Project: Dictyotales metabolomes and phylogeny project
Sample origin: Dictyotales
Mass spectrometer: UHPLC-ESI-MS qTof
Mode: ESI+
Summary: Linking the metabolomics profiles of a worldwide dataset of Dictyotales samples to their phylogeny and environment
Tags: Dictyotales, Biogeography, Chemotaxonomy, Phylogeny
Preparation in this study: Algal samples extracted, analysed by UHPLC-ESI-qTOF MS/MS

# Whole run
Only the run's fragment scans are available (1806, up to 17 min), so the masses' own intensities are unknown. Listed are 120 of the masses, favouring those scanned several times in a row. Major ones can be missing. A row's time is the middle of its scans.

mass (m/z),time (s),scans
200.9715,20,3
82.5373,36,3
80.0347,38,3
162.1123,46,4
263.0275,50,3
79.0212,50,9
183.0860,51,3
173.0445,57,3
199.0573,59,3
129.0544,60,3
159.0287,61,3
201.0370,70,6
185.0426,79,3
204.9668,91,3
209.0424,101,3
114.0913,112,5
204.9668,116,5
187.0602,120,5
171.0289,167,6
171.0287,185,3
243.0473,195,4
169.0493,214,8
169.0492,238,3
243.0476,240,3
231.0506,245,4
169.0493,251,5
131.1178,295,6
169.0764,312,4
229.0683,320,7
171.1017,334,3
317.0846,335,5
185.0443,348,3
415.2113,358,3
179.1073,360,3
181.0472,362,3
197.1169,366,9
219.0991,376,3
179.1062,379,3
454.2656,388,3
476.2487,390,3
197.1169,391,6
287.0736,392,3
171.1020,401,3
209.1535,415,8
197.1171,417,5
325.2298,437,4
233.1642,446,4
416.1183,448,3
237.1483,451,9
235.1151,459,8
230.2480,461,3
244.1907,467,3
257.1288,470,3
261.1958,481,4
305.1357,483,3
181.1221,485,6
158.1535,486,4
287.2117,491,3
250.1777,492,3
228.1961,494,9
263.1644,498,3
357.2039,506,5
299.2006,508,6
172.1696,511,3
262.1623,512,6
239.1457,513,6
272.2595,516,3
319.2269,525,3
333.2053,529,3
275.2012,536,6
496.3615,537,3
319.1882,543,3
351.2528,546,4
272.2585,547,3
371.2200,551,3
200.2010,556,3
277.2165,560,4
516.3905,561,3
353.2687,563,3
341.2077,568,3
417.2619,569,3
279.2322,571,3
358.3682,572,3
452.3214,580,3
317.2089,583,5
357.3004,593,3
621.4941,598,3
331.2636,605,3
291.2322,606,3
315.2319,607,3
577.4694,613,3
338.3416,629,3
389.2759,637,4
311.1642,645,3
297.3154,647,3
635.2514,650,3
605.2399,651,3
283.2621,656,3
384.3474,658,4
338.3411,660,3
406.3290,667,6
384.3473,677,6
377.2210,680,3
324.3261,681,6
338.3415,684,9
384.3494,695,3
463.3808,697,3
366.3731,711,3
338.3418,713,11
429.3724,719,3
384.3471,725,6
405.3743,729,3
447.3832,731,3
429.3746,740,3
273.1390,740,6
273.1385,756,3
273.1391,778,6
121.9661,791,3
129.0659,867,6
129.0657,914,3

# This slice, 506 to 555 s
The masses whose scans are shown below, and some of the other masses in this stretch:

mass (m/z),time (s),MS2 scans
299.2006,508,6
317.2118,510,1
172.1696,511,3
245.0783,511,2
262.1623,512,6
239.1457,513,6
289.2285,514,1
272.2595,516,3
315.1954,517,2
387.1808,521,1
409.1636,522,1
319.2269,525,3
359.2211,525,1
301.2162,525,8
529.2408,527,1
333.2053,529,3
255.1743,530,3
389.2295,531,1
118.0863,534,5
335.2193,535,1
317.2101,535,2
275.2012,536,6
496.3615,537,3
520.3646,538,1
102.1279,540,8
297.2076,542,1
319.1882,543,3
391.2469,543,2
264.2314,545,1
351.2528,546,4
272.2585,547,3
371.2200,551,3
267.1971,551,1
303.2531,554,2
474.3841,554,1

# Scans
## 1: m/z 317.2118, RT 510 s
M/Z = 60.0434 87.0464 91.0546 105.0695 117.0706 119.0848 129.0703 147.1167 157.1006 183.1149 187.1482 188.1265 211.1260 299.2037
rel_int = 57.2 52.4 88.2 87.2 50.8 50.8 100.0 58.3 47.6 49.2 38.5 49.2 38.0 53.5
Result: Composition C20H29O3+; not identified further.

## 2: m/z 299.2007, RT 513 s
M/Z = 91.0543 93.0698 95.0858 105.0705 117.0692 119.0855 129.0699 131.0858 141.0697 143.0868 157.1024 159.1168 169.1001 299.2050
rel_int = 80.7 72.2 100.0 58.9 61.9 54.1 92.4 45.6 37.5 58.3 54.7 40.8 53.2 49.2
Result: Composition C20H27O2+; not identified further.
Assigned peaks: 91.0543 C7H7+; 93.0698 C7H9+; 95.0858 C7H11+; 105.0705 C8H9+; 117.0692 C9H9+; 119.0855 C9H11+; 129.0699 C10H9+; 131.0858 C10H11+; 141.0697 C11H9+; 159.1168 C12H15+; 169.1001 C13H13+

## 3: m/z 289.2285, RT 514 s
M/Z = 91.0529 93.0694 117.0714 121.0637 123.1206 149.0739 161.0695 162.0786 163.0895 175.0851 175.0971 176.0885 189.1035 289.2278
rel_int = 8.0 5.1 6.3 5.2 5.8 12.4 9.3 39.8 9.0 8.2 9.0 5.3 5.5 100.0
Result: By mass alone: 93.0694 C7H9+.

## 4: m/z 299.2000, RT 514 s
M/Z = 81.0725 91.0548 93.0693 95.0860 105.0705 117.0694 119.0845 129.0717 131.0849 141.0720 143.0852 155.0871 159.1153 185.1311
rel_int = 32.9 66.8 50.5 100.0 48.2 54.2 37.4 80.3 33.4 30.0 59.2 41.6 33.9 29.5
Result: Composition C20H27O2+; not identified further.
Assigned peaks: 91.0548 C7H7+; 93.0693 C7H9+; 95.0860 C7H11+; 105.0705 C8H9+; 117.0694 C9H9+; 119.0845 C9H11+; 131.0849 C10H11+; 143.0852 C11H11+; 185.1311 C14H17+

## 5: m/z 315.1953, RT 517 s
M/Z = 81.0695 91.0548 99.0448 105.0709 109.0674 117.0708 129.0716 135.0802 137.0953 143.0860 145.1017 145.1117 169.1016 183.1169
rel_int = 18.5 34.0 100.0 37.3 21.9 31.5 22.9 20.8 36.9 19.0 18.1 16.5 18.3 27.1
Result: Composition C20H27O3+; not identified further.
Candidates for C20H26O3 [M+H]+, with the chance of each: CC12CC=C3C4=C(CCC3C1CCC2=O)CC1(CC4)OCCO1, p=0.06; 4-Oxoretinoic acid, CC(C=CC1=C(C)C(=O)CCC1(C)C)=CC=CC(C)=CC(=O)O, p=0.04; other, p=0.90
Assigned peaks: 81.0695 C6H9+; 91.0548 C7H7+; 99.0448 C5H7O2+; 117.0708 C9H9+; 135.0802 C9H11O+; 137.0953 C9H13O+; 143.0860 C11H11+; 145.1017 C11H13+; 169.1016 C13H13+; 183.1169 C14H15+

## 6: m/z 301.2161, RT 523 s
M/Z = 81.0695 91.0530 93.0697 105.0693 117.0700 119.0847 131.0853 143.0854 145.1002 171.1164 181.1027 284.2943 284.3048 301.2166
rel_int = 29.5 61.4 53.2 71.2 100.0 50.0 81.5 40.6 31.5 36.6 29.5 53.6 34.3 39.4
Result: Composition C20H29O2+; not identified further.
Candidates for C20H28O2 [M+H]+, with the chance of each: Norgesterone, C=CC1(O)CCC2C3CCC4=C(CCC(=O)C4)C3CCC21C, p=0.07; Etynodiol, C#CC1(O)CCC2C3CCC4=CC(O)CCC4C3CCC21C, p=0.04; other, p=0.89
Assigned peaks: 81.0695 C6H9+; 93.0697 C7H9+; 105.0693 C8H9+; 117.0700 C9H9+; 119.0847 C9H11+; 131.0853 C10H11+; 143.0854 C11H11+; 145.1002 C11H13+; 171.1164 C13H15+; 301.2166 C20H29O2+ (precursor)

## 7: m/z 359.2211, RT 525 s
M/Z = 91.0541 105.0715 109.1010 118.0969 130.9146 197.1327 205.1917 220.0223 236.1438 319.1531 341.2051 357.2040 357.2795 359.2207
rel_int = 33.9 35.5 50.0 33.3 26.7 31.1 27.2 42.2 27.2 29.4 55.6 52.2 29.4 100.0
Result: Composition C22H31O4+; not identified further. Much of the strong signal is not assigned to this ion.

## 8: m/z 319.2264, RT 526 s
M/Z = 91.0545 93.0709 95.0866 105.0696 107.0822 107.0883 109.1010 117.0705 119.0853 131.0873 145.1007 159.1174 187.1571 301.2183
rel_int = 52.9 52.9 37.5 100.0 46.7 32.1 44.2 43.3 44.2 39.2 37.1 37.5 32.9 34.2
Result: Composition C20H31O3+; not identified further.

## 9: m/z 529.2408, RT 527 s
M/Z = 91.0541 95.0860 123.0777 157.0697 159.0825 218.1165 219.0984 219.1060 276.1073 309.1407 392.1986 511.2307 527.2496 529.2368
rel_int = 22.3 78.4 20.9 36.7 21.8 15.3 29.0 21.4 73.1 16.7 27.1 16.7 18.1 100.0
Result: Losses from the precursor: H2O to 511.2307. By mass alone: 95.0860 C7H11+, 91.0541 C7H7+. Candidate ion formulas, none certain: C28H32F3N4O3+, score 0.13.

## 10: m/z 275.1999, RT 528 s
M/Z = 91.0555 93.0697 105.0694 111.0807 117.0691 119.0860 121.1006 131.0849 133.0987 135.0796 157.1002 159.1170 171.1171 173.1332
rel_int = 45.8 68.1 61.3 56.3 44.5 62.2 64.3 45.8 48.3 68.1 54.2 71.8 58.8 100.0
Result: Composition C18H27O2+; not identified further.
Assigned peaks: 93.0697 C7H9+; 105.0694 C8H9+; 111.0807 C7H11O+; 117.0691 C9H9+; 119.0860 C9H11+; 121.1006 C9H13+; 131.0849 C10H11+; 135.0796 C9H11O+; 157.1002 C12H13+; 159.1170 C12H15+; 171.1171 C13H15+; 173.1332 C13H17+

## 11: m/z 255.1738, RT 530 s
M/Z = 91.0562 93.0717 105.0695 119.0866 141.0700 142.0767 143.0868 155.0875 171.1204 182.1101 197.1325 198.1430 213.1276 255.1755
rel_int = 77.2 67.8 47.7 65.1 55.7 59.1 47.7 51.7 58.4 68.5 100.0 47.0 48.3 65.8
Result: Best ion formula, uncertain: C18H23O+.

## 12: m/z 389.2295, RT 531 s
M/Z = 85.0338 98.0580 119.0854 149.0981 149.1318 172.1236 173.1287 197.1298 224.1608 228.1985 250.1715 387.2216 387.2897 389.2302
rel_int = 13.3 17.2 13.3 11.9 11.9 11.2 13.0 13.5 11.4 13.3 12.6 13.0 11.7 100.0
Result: Best ion formula, uncertain: C21H34NaO5+.

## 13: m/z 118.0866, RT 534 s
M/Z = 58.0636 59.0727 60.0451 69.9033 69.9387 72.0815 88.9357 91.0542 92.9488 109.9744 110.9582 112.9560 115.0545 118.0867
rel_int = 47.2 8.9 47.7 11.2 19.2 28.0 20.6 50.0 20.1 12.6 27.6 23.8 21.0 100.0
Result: Best ion formula, uncertain: C5H12NO2+. Much of the strong signal is not assigned to this ion.

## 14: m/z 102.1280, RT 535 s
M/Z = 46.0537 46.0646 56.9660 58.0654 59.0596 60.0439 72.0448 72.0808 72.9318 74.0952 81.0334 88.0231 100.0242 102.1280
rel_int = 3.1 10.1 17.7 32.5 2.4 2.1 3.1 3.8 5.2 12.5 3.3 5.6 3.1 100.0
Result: Ion C6H16N+, likely [M+H]+ of C6H15N; structure open. Class: Organonitrogen compounds. A better scan would help confirm this.
Candidates for C6H15N [M+H]+, with the chance of each: Triethylamine, CCN(CC)CC, p=0.46; other, p=0.54
Assigned peaks: 46.0646 C2H8N+ (loss of C4H8); 58.0654 C3H8N+ (loss of C3H8); 72.0808 C4H10N+ (loss of C2H6); 102.1280 C6H16N+ (precursor)

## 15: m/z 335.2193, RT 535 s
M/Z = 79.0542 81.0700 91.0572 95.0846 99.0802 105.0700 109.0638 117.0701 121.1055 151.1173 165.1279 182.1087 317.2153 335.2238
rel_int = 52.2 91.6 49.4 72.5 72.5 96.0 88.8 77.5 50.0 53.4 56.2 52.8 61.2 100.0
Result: Best ion formula, uncertain: C20H31O4+.
Assigned peaks: 79.0542 C6H7+; 81.0700 C6H9+; 95.0846 C7H11+; 99.0802 C6H11O+; 105.0700 C8H9+; 109.0638 C7H9O+; 117.0701 C9H9+; 165.1279 C11H17O+; 182.1087 C14H14+•; 335.2238 C20H31O4+ (precursor)

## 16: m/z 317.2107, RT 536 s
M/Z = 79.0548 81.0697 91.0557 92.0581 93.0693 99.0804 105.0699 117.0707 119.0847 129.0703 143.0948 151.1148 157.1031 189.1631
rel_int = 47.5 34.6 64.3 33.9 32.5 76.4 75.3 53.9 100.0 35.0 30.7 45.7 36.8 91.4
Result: Ion C20H29O3+, likely [M+H]+ of C20H28O3; structure open.

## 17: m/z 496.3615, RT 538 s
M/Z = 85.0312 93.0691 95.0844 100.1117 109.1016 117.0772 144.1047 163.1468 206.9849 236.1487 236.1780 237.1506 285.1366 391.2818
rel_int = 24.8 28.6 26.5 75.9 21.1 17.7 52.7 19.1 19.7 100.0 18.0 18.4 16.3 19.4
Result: By mass alone: 109.1016 C8H13+, 100.1117 C6H14N+, 93.0691 C7H9+.

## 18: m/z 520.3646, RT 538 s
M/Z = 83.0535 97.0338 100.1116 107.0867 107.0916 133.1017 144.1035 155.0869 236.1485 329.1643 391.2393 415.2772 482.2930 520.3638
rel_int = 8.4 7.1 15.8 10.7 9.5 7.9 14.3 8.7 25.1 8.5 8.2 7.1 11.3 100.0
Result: Best ion formula, uncertain: C30H50NO6+. A better scan would help confirm this.

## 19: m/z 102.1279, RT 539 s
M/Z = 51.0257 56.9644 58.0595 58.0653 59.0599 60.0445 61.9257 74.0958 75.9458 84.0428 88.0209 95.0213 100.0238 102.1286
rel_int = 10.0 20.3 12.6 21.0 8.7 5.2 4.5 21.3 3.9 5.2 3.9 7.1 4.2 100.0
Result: Ion C6H16N+, likely [M+H]+ of C6H15N; structure open.

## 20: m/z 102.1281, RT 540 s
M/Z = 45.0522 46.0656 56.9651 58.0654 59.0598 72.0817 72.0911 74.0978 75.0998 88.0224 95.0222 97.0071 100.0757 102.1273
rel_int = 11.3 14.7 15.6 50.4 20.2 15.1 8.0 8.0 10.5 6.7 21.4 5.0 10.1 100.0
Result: [M+H]+ of C6H15N; best candidate, uncertain: Triethylamine, CCN(CC)CC.

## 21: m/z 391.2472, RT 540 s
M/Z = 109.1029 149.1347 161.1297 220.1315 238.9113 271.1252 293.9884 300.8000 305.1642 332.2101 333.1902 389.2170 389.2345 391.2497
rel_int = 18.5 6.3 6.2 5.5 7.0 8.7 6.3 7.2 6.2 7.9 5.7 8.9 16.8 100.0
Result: Best ion formula, uncertain: C23H35O5+.

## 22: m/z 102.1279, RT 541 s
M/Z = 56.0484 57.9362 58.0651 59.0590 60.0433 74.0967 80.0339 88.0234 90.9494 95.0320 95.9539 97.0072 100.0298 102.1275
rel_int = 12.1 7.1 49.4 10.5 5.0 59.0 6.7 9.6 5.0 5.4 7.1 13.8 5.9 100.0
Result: [M+H]+ of C6H15N; best candidate, uncertain: Triethylamine, CCN(CC)CC. Class: Organonitrogen compounds. A better scan would help confirm this.
Candidates for C6H15N [M+H]+, with the chance of each: Triethylamine, CCN(CC)CC, p=0.61; other, p=0.39
Assigned peaks: 58.0651 C3H8N+ (loss of C3H8); 74.0967 C4H12N+ (loss of C2H4); 102.1275 C6H16N+ (precursor)

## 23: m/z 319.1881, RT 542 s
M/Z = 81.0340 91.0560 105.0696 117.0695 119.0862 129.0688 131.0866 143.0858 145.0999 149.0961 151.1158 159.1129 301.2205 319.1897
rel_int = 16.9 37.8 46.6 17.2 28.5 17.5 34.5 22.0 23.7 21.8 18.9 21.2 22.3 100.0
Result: Best ion formula, uncertain: C19H27O4+.

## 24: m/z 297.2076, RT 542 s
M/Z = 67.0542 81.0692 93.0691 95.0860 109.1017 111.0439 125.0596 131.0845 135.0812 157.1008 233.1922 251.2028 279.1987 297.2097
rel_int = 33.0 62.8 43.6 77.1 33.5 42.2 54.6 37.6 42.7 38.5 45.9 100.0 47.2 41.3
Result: Losses from the precursor: H2O to 279.1987, CH2O2 to 251.2028, CH2O2 + H2O to 233.1922. By mass alone: 135.0812 C9H11O+, 109.1017 C8H13+, 95.0860 C7H11+, 93.0691 C7H9+, 81.0692 C6H9+, 67.0542 C5H7+.

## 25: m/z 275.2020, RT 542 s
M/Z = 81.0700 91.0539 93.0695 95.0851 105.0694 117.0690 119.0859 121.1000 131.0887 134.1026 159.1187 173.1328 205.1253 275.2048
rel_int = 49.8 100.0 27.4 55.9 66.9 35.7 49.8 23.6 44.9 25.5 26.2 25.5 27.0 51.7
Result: By mass alone: 173.1328 C13H17+, 119.0859 C9H11+, 105.0694 C8H9+, 95.0851 C7H11+, 93.0695 C7H9+, 91.0539 C7H7+, 81.0700 C6H9+.

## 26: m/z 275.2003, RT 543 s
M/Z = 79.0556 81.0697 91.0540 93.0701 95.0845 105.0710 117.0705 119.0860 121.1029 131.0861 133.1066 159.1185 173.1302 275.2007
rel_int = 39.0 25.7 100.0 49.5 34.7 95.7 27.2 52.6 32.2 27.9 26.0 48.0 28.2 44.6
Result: Composition C18H27O2+; not identified further. A better scan would help confirm this.

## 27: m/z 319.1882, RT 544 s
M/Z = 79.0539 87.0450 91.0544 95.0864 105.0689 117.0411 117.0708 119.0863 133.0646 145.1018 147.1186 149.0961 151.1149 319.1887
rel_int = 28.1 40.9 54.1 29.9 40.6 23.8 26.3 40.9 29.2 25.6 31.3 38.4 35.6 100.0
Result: By mass alone: 119.0863 C9H11+, 117.0708 C9H9+, 95.0864 C7H11+, 91.0544 C7H7+, 87.0450 C4H7O2+, 79.0539 C6H7+. Candidate ion formulas, none certain: C19H27O4+, score 0.21. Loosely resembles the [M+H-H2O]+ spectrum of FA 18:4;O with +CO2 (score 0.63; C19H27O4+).

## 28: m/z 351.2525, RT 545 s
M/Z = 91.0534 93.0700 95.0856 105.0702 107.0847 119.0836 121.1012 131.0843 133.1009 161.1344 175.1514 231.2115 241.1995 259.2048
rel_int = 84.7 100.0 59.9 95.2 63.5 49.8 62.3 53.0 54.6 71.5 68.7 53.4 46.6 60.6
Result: A weak lead: MG 18:4, C21H34O4, [M+H]+.
Assigned peaks: 91.0534 C7H7+; 93.0700 C7H9+; 95.0856 C7H11+; 105.0702 C8H9+; 107.0847 C8H11+; 121.1012 C9H13+; 133.1009 C10H13+; 231.2115 C17H27+; 259.2048 C18H27O+ (loss of C3H8O3)

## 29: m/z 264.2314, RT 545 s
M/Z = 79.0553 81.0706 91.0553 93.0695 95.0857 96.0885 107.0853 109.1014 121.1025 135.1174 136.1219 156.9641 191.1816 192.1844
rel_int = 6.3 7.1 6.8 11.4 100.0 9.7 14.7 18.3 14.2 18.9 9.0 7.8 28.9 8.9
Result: Best ion formula, uncertain: C17H30NO+.
Assigned peaks: 81.0706 C6H9+; 93.0695 C7H9+; 95.0857 C7H11+; 107.0853 C8H11+; 109.1014 C8H13+; 135.1174 C10H15+

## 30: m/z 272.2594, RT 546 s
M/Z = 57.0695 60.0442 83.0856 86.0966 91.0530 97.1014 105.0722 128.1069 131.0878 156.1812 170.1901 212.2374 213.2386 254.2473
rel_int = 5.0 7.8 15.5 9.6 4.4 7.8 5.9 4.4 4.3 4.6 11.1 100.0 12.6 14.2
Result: Ion C16H34NO2+, likely [M+H]+ of C16H33NO2; structure open.
Candidates for C16H33NO2 [M+H]+, with the chance of each: N-(3-hydroxytetradecan-2-yl)acetamide, CCCCCCCCCCCC(O)C(C)NC(C)=O, p=0.18; CCCCCCCCCCCC(OC(C)=O)C(C)N (in silico), p=0.06; CC(=O)NCCCCCCCCCCCC(C)(C)O (in silico), p=0.03; other, p=0.73
Assigned peaks: 57.0695 C4H9+; 60.0442 C2H6NO+; 83.0856 C6H11+; 86.0966 C5H12N+; 97.1014 C7H13+; 128.1069 C7H14NO+; 170.1901 C11H24N+; 212.2374 C14H30N+ (loss of C2H4O2); 254.2473 C16H32NO+ (loss of H2O)

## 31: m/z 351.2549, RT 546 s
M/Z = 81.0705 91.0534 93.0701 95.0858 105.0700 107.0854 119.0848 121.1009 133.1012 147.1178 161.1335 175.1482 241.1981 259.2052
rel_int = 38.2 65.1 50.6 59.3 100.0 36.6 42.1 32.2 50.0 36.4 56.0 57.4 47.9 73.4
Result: Ion C21H35O4+, likely [M+H]+ of C21H34O4; structure open.
Assigned peaks: 81.0705 C6H9+; 91.0534 C7H7+; 93.0701 C7H9+; 95.0858 C7H11+; 105.0700 C8H9+; 107.0854 C8H11+; 119.0848 C9H11+; 121.1009 C9H13+; 133.1012 C10H13+; 147.1178 C11H15+; 175.1482 C13H19+; 259.2052 C18H27O+ (loss of C3H8O3)

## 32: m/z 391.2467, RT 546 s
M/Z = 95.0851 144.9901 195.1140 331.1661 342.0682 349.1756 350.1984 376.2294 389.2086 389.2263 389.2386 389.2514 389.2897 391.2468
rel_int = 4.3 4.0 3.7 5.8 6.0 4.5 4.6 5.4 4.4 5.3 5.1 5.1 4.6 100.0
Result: Best ion formula, uncertain: C23H35O5+. A better scan would help confirm this.

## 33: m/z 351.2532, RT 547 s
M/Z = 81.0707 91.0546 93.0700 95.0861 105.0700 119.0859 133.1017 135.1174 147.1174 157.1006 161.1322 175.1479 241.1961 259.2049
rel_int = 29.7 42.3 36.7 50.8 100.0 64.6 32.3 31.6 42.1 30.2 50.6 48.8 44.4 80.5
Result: A weak lead: MG 18:4, C21H34O4, [M+H]+.
Assigned peaks: 81.0707 C6H9+; 91.0546 C7H7+; 93.0700 C7H9+; 95.0861 C7H11+; 105.0700 C8H9+; 119.0859 C9H11+; 133.1017 C10H13+; 135.1174 C10H15+; 147.1174 C11H15+; 157.1006 C12H13+; 161.1322 C12H17+; 175.1479 C13H19+; 241.1961 C18H25+; 259.2049 C18H27O+ (loss of C3H8O3)

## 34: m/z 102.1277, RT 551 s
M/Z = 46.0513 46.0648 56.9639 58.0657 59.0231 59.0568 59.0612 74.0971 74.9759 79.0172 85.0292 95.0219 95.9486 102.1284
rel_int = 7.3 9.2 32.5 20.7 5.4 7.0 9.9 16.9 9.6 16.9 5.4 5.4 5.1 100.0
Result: Ion C6H16N+, likely [M+H]+ of C6H15N; structure open.

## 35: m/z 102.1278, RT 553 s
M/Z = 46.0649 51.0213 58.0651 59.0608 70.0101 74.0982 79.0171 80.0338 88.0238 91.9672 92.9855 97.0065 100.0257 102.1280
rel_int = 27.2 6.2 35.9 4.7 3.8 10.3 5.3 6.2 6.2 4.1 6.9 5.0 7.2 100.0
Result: Composition C6H16N+; not identified further. A better scan would help confirm this.

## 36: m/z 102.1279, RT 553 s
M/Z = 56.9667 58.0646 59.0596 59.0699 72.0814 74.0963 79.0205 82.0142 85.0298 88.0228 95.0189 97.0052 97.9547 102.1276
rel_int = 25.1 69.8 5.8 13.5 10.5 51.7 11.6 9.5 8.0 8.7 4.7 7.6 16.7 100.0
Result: [M+H]+ of C6H15N; best candidate, uncertain: Triethylamine, CCN(CC)CC. Class: Organonitrogen compounds.
Candidates for C6H15N [M+H]+, with the chance of each: Triethylamine, CCN(CC)CC, p=0.63; other, p=0.37
Assigned peaks: 58.0646 C3H8N+ (loss of C3H8); 72.0814 C4H10N+ (loss of C2H6); 74.0963 C4H12N+ (loss of C2H4); 102.1276 C6H16N+ (precursor)

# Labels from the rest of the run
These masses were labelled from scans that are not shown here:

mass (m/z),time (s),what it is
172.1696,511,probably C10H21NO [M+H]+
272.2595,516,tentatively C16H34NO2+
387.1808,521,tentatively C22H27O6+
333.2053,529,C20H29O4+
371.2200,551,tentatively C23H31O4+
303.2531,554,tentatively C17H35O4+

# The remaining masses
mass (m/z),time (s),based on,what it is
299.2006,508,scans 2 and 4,C20H27O2+
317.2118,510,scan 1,probably C20H29O3+
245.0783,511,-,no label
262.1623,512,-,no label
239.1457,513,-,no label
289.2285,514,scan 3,no label
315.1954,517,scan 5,C20H27O3+
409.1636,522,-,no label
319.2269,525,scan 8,probably C20H31O3+
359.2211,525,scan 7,probably C22H31O4+ (the spectrum may be mixed)
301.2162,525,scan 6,C20H29O2+
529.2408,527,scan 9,no label
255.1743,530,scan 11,tentatively C18H23O+
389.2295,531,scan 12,tentatively C21H34NaO5+
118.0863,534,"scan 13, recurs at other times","tentatively C5H12NO2+ (the spectrum may be mixed) (perhaps background, or a peak's tail)"
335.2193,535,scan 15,tentatively C20H31O4+
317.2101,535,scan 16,probably C20H28O3 [M+H]+
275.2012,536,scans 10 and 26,C18H27O2+
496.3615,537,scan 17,no label
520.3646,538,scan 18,tentatively C30H50NO6+
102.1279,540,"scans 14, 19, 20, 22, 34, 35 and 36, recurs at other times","tentatively Triethylamine, C6H15N [M+H]+, usually a lab contaminant (perhaps background, or a peak's tail)"
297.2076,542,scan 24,no label
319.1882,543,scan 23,tentatively C19H27O4+
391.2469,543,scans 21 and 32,tentatively C23H35O5+
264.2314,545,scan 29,tentatively C17H30NO+
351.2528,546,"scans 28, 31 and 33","tentatively MG 18:4, C21H34O4 [M+H]+"
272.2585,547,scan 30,probably C16H33NO2 [M+H]+
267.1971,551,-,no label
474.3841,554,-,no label